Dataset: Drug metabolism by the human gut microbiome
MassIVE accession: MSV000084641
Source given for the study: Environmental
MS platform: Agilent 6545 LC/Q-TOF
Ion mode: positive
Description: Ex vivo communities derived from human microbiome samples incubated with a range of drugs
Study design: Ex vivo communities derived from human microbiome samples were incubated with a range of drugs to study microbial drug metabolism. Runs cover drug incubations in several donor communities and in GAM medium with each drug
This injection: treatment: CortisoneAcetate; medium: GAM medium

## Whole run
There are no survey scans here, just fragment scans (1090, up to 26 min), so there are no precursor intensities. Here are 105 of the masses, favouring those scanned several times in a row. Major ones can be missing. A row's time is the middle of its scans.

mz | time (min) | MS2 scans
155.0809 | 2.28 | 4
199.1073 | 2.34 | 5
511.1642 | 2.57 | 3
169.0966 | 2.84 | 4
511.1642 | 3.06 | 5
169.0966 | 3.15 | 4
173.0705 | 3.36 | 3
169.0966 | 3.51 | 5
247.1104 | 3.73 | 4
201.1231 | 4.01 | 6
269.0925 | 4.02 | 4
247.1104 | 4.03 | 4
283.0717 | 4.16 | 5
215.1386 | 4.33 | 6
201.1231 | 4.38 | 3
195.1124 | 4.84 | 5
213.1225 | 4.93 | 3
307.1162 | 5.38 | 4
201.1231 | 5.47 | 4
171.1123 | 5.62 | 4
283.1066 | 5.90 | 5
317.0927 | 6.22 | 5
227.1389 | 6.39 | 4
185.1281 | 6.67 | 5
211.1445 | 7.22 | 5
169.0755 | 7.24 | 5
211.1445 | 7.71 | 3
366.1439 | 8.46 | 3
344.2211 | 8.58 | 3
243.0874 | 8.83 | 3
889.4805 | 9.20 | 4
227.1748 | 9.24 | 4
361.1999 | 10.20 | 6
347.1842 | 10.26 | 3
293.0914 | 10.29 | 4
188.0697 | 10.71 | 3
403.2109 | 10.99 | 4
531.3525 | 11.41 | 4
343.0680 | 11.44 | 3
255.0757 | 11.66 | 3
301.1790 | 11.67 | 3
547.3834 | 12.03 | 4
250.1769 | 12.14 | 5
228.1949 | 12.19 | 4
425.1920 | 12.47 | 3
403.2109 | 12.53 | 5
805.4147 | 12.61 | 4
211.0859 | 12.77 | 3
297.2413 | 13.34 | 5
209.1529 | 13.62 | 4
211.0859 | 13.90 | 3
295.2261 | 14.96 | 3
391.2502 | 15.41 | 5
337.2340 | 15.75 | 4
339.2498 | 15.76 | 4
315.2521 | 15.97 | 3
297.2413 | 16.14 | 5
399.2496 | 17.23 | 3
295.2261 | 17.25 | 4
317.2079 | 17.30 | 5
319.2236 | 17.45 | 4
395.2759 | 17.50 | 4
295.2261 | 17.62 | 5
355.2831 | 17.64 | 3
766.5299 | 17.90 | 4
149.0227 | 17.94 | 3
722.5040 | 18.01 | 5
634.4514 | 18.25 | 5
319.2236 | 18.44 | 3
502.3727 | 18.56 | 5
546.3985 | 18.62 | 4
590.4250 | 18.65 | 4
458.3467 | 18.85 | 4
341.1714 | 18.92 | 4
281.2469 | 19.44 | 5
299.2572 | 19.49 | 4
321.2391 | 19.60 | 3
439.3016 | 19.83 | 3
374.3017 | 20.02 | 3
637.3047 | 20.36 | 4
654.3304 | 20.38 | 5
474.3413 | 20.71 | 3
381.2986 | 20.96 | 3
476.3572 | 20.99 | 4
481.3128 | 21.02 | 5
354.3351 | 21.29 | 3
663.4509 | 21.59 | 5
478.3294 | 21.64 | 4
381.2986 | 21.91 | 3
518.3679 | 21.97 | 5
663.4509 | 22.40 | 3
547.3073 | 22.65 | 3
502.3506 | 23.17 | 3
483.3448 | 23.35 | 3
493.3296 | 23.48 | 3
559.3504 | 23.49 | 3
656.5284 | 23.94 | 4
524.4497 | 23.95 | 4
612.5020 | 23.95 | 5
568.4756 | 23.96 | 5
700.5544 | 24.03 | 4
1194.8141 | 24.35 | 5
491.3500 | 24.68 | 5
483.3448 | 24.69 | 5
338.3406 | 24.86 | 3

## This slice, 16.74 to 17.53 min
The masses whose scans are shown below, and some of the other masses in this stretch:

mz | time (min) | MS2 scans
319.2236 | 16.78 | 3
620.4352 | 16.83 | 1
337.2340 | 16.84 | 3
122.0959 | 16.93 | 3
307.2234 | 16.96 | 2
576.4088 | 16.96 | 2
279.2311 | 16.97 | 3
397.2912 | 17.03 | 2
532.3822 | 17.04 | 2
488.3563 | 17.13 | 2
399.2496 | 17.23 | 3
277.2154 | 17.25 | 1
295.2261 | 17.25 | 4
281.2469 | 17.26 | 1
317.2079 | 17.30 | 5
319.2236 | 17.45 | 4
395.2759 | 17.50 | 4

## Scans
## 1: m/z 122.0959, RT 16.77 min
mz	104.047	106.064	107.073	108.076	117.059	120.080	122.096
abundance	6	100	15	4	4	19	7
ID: [M+H]+ of C8H11N; a weak lead is N,N-Dimethylaniline, CN(C)c1ccccc1 or something close to it. Class: Pyridines and derivatives.
Chance of each structure for C8H11N [M+H]+: 0.29 N,N-Dimethylaniline, CN(C)c1ccccc1; 0.05 2,4,6-Trimethylpyridine, Cc1cc(C)nc(C)c1; 0.66 not listed
Annotated peaks: 122.096 precursor; 107.073 C7H9N+•; 106.064 C7H8N+ (CH4 lost)

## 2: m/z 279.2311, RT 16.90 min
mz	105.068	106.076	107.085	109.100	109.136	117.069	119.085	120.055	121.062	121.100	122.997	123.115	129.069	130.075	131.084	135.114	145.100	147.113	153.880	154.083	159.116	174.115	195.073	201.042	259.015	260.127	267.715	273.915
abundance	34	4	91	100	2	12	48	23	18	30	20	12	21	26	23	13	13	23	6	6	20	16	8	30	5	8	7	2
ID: Ion formula C18H31O2+; adduct and structure open.
Annotated peaks: 145.100 C11H13+; 131.084 C10H11+; 129.069 C10H9+; 121.100 C9H13+; 120.055 C8H8O+•; 119.085 C9H11+; 117.069 C9H9+; 109.100 C8H13+; 107.085 C8H11+

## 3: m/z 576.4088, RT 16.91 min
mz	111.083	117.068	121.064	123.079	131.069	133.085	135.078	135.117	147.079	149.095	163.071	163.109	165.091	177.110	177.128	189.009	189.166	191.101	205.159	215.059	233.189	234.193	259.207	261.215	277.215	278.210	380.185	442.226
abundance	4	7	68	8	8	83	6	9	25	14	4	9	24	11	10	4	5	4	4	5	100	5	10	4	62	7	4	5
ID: [M+NH4]+ of C30H54O9; best candidate, uncertain: Anapoe-X-114, CC(C)(C)CC(C)(C)c1ccc(OCCOCCOCCOCCOCCOCCOCCOCCO)cc1.
Chance of each structure for C30H54O9 [M+NH4]+: 0.57 Anapoe-X-114, CC(C)(C)CC(C)(C)c1ccc(OCCOCCOCCOCCOCCOCCOCCOCCO)cc1; 0.43 not listed
Annotated peaks: 278.210 C17H28NO2+; 277.215 C18H29O2+; 233.189 C16H25O+; 205.159 C14H21O+; 177.110 C8H17O4+; 165.091 C10H13O2+; 149.095 C10H13O+; 147.079 C10H11O+; 135.117 C10H15+; 133.085 C6H13O3+; 131.069 C6H11O3+; 123.079 C8H11O+; 121.064 C8H9O+; 117.068 C9H9+

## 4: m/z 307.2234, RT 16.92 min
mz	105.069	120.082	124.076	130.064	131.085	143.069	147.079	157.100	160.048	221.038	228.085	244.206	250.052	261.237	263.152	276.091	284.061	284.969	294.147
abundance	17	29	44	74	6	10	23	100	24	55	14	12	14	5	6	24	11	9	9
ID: Low-mass fragments fit 105.069 C8H9+.

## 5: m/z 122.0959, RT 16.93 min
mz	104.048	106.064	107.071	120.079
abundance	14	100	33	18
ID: [M+H]+ of C8H11N; a weak lead is N,N-Dimethylaniline, CN(C)c1ccccc1 or something close to it. Class: Pyridines and derivatives.
Chance of each structure for C8H11N [M+H]+: 0.29 N,N-Dimethylaniline, CN(C)c1ccccc1; 0.05 2,4,6-Trimethylpyridine, Cc1cc(C)nc(C)c1; 0.66 not listed
Annotated peaks: 107.071 C7H9N+•; 106.064 C7H8N+ (CH4 lost)

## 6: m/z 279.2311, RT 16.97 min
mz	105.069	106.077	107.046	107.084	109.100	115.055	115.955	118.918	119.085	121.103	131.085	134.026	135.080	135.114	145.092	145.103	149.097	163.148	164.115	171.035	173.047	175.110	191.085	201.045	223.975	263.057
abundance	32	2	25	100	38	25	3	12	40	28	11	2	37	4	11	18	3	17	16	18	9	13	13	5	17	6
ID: C18H31O2+; most likely C18H30O2 as [M+H]+. No structure assigned.
Annotated peaks: 163.148 C12H19+; 135.080 C9H11O+; 131.085 C10H11+; 119.085 C9H11+; 115.055 C9H7+; 109.100 C8H13+; 107.084 C8H11+; 105.069 C8H9+

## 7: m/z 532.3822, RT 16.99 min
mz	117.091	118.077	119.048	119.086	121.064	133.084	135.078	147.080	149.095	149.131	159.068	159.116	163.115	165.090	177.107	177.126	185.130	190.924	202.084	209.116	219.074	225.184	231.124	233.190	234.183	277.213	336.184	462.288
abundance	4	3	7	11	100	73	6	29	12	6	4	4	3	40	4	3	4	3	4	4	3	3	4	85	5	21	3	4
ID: [M+NH4]+ of C28H50O8; best candidate, uncertain: CC(C)(C)CC(C)(C)c1ccc(OCCOCCOCCOCCOCCOCCOCCO)cc1. Class: Benzene and substituted derivatives.
Chance of each structure for C28H50O8 [M+NH4]+: 0.62 CC(C)(C)CC(C)(C)c1ccc(OCCOCCOCCOCCOCCOCCOCCO)cc1; 0.07 CCCCCCCCc1ccc(OCCOCCOCCOCCOCCOCCOCCO)cc1; 0.31 not listed
Annotated peaks: 277.213 C18H29O2+; 234.183 C15H24NO+; 233.190 C16H25O+; 209.116 C12H17O3+; 165.090 C10H13O2+; 149.131 C11H17+; 149.095 C10H13O+; 147.080 C10H11O+; 121.064 C8H9O+; 119.048 C8H7O+

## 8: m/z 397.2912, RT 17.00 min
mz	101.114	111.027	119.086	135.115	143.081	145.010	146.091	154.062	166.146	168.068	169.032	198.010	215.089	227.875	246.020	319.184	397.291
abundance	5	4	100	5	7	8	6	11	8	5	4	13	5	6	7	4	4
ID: Low-mass fragments fit 146.091 C5H12N3O2+, 119.086 C9H11+.

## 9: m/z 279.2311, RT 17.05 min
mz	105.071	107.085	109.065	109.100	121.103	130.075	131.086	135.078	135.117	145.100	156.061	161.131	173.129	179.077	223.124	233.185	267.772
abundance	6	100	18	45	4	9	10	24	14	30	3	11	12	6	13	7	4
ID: C18H31O2+; most likely C18H30O2 as [M+H]+. No structure assigned.
Annotated peaks: 161.131 C12H17+; 145.100 C11H13+; 109.100 C8H13+; 109.065 C7H9O+; 107.085 C8H11+

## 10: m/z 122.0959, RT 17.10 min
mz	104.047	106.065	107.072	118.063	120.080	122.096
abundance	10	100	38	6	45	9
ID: [M+H]+ of C8H11N; a weak lead is N,N-Dimethylaniline, CN(C)c1ccccc1 or something close to it. Class: Pyridines and derivatives.
Chance of each structure for C8H11N [M+H]+: 0.29 N,N-Dimethylaniline, CN(C)c1ccccc1; 0.05 2,4,6-Trimethylpyridine, Cc1cc(C)nc(C)c1; 0.66 not listed
Annotated peaks: 122.096 precursor; 107.072 C7H9N+•; 106.065 C7H8N+ (CH4 lost)

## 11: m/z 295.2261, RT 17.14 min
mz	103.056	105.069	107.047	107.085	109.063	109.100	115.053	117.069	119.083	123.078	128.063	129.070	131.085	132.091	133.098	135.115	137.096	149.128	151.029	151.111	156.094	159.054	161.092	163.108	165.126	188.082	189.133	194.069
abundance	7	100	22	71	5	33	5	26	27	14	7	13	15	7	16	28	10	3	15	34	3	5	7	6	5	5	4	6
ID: C18H31O3+; most likely C18H30O3 as [M+H]+. No structure assigned.
Annotated peaks: 165.126 C11H17O+; 151.111 C10H15O+; 137.096 C9H13O+; 135.115 C10H15+; 131.085 C10H11+; 129.070 C10H9+; 117.069 C9H9+; 115.053 C9H7+; 109.100 C8H13+; 107.085 C8H11+; 105.069 C8H9+

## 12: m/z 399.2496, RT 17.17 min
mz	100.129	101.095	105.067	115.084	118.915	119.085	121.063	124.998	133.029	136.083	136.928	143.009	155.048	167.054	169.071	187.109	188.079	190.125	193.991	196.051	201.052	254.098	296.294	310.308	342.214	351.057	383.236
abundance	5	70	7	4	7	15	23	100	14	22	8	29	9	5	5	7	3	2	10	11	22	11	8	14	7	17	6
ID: [M+H]+ of C18H39O7P; best candidate, uncertain: Tri(butoxyethyl)phosphate, CCCCOCCOP(=O)(OCCOCCCC)OCCOCCCC. Class: Organic phosphoric acids and derivatives.
Chance of each structure for C18H39O7P [M+H]+: 0.61 Tri(butoxyethyl)phosphate, CCCCOCCOP(=O)(OCCOCCCC)OCCOCCCC; 0.05 tris(2-butan-2-yloxyethyl) phosphate, CCC(C)OCCOP(=O)(OCCOC(C)CC)OCCOC(C)CC; 0.34 not listed
Annotated peaks: 143.009 C2H8O5P+; 133.029 C8H5O2+; 124.998 C2H6O4P+; 121.063 C8H9O+; 119.085 C9H11+; 101.095 C6H13O+

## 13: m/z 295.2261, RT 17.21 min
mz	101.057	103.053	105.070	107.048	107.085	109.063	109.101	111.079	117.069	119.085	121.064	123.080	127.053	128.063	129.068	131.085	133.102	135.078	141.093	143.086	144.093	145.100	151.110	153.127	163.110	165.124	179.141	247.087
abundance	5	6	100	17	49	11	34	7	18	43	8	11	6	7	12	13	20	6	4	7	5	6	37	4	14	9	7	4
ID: C18H31O3+; most likely C18H30O3 as [M+H]+. No structure assigned.
Annotated peaks: 179.141 C12H19O+; 151.110 C10H15O+; 145.100 C11H13+; 143.086 C11H11+; 131.085 C10H11+; 129.068 C10H9+; 127.053 C10H7+; 123.080 C8H11O+; 121.064 C8H9O+; 119.085 C9H11+; 117.069 C9H9+; 111.079 C7H11O+; 109.101 C8H13+; 109.063 C7H9O+; 107.085 C8H11+; 107.048 C7H7O+; 105.070 C8H9+; 103.053 C8H7+

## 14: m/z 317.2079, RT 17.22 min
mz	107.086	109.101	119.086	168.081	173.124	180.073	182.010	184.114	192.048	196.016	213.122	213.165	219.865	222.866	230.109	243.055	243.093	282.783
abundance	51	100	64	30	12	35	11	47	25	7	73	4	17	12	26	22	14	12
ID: Comes out with scan 11, and together they fit one molecule, C18H30O3, as [M+H]+ there and [M+Na]+ here. That would make the ion C18H30NaO3+.

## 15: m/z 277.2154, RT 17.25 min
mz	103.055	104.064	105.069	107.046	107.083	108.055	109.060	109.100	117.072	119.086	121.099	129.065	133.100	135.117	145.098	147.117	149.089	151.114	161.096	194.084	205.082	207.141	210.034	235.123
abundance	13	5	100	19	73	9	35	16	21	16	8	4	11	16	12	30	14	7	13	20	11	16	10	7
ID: Ion formula C18H29O2+; adduct and structure open. This ion alone may not settle the call. Some main peaks are unassigned, so the spectrum may be mixed.

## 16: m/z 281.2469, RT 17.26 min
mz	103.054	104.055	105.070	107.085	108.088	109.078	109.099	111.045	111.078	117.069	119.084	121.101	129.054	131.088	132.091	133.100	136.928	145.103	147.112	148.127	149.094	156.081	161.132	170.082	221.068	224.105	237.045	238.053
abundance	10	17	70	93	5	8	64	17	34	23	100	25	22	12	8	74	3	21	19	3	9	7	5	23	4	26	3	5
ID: C18H33O2+; most likely C18H32O2 as [M+H]+. No structure assigned.
Annotated peaks: 133.100 C10H13+; 121.101 C9H13+; 119.084 C9H11+; 117.069 C9H9+; 111.045 C6H7O2+; 107.085 C8H11+; 105.070 C8H9+; 103.054 C8H7+

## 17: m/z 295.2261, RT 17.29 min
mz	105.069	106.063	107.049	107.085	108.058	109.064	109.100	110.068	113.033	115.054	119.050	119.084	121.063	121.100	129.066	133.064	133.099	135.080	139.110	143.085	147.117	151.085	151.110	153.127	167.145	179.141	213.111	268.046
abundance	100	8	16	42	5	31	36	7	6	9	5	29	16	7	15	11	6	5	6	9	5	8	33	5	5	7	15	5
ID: C18H31O3+; most likely C18H30O3 as [M+H]+. No structure assigned.
Annotated peaks: 179.141 C12H19O+; 153.127 C10H17O+; 151.110 C10H15O+; 147.117 C11H15+; 143.085 C11H11+; 139.110 C9H15O+; 135.080 C9H11O+; 133.064 C9H9O+; 121.100 C9H13+; 121.063 C8H9O+; 119.084 C9H11+; 115.054 C9H7+; 109.100 C8H13+; 109.064 C7H9O+; 107.085 C8H11+; 107.049 C7H7O+; 105.069 C8H9+

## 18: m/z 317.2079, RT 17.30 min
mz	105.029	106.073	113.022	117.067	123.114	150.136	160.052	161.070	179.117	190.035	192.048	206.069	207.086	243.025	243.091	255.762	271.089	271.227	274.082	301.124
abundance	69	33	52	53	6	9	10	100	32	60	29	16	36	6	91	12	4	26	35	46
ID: Appears at about the same time as scan 11, and the two masses fit one molecule, C18H30O3, as [M+H]+ there and [M+Na]+ here. So this ion is probably C18H30NaO3+.

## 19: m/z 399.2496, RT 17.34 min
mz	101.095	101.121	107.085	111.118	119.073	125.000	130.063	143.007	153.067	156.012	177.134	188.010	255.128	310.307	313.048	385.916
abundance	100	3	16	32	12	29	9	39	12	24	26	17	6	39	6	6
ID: Likely Tri(butoxyethyl)phosphate, CCCCOCCOP(=O)(OCCOCCCC)OCCOCCCC (C18H39O7P, [M+H]+).

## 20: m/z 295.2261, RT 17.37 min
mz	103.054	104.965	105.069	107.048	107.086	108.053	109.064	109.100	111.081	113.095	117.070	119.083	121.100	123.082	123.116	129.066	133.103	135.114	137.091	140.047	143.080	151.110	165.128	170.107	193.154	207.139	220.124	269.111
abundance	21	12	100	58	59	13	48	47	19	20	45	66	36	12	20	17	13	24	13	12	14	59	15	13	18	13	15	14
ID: C18H31O3+; most likely C18H30O3 as [M+H]+. No structure assigned.
Annotated peaks: 151.110 C10H15O+; 123.116 C9H15+; 121.100 C9H13+; 117.070 C9H9+; 113.095 C7H13O+; 109.100 C8H13+; 109.064 C7H9O+; 107.086 C8H11+; 107.048 C7H7O+; 105.069 C8H9+; 103.054 C8H7+

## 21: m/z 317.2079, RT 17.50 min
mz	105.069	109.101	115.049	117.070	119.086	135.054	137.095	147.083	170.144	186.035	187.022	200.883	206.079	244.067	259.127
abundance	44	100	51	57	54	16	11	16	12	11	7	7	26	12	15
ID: This mass peaks at the same time as that of scan 11, and the two masses fit one molecule, C18H30O3, as [M+H]+ there and [M+Na]+ here. So this ion is probably C18H30NaO3+.
Annotated peaks: 259.127 C14H20NaO3+ (C4H10 lost); 137.095 C9H13O+; 119.086 C9H11+; 117.070 C9H9+; 109.101 C8H13+; 105.069 C8H9+

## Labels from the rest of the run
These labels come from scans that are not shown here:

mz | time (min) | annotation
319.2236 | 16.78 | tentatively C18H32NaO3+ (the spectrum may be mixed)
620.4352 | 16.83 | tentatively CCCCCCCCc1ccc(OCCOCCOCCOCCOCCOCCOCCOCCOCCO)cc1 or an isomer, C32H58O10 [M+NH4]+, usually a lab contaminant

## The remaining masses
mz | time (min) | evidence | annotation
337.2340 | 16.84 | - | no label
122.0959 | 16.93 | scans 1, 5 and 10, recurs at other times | tentatively N,N-Dimethylaniline or an isomer, C8H11N [M+H]+, usually a lab contaminant (perhaps background, or a peak's tail)
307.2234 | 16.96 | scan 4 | no label
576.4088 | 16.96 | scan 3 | tentatively Anapoe-X-114, C30H54O9 [M+NH4]+, usually a lab contaminant
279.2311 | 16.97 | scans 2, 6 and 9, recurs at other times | probably C18H30O2 [M+H]+ (perhaps background, or a peak's tail)
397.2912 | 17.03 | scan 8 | no label
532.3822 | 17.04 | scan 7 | tentatively CC(C)(C)CC(C)(C)c1ccc(OCCOCCOCCOCCOCCOCCOCCO)cc1, C28H50O8 [M+NH4]+, usually a lab contaminant
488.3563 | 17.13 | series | probably a PEG-type polymer or detergent, in a series with steps of C2H4O
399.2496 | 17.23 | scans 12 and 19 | likely Tri(butoxyethyl)phosphate, C18H39O7P [M+H]+, usually a lab contaminant
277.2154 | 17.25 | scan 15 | probably C18H29O2+ (the spectrum may be mixed)
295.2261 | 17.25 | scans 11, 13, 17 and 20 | probably C18H30O3 [M+H]+
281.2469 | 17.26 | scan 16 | probably C18H32O2 [M+H]+
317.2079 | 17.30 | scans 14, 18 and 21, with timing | probably [M+Na]+ of the molecule that gives 295.2261 (C18H30O3)
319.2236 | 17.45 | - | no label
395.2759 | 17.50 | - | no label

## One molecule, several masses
- At 17.25 min, 2 masses probably come from one molecule, C18H30O3: 295.2261 [M+H]+ and 317.2079 [M+Na]+.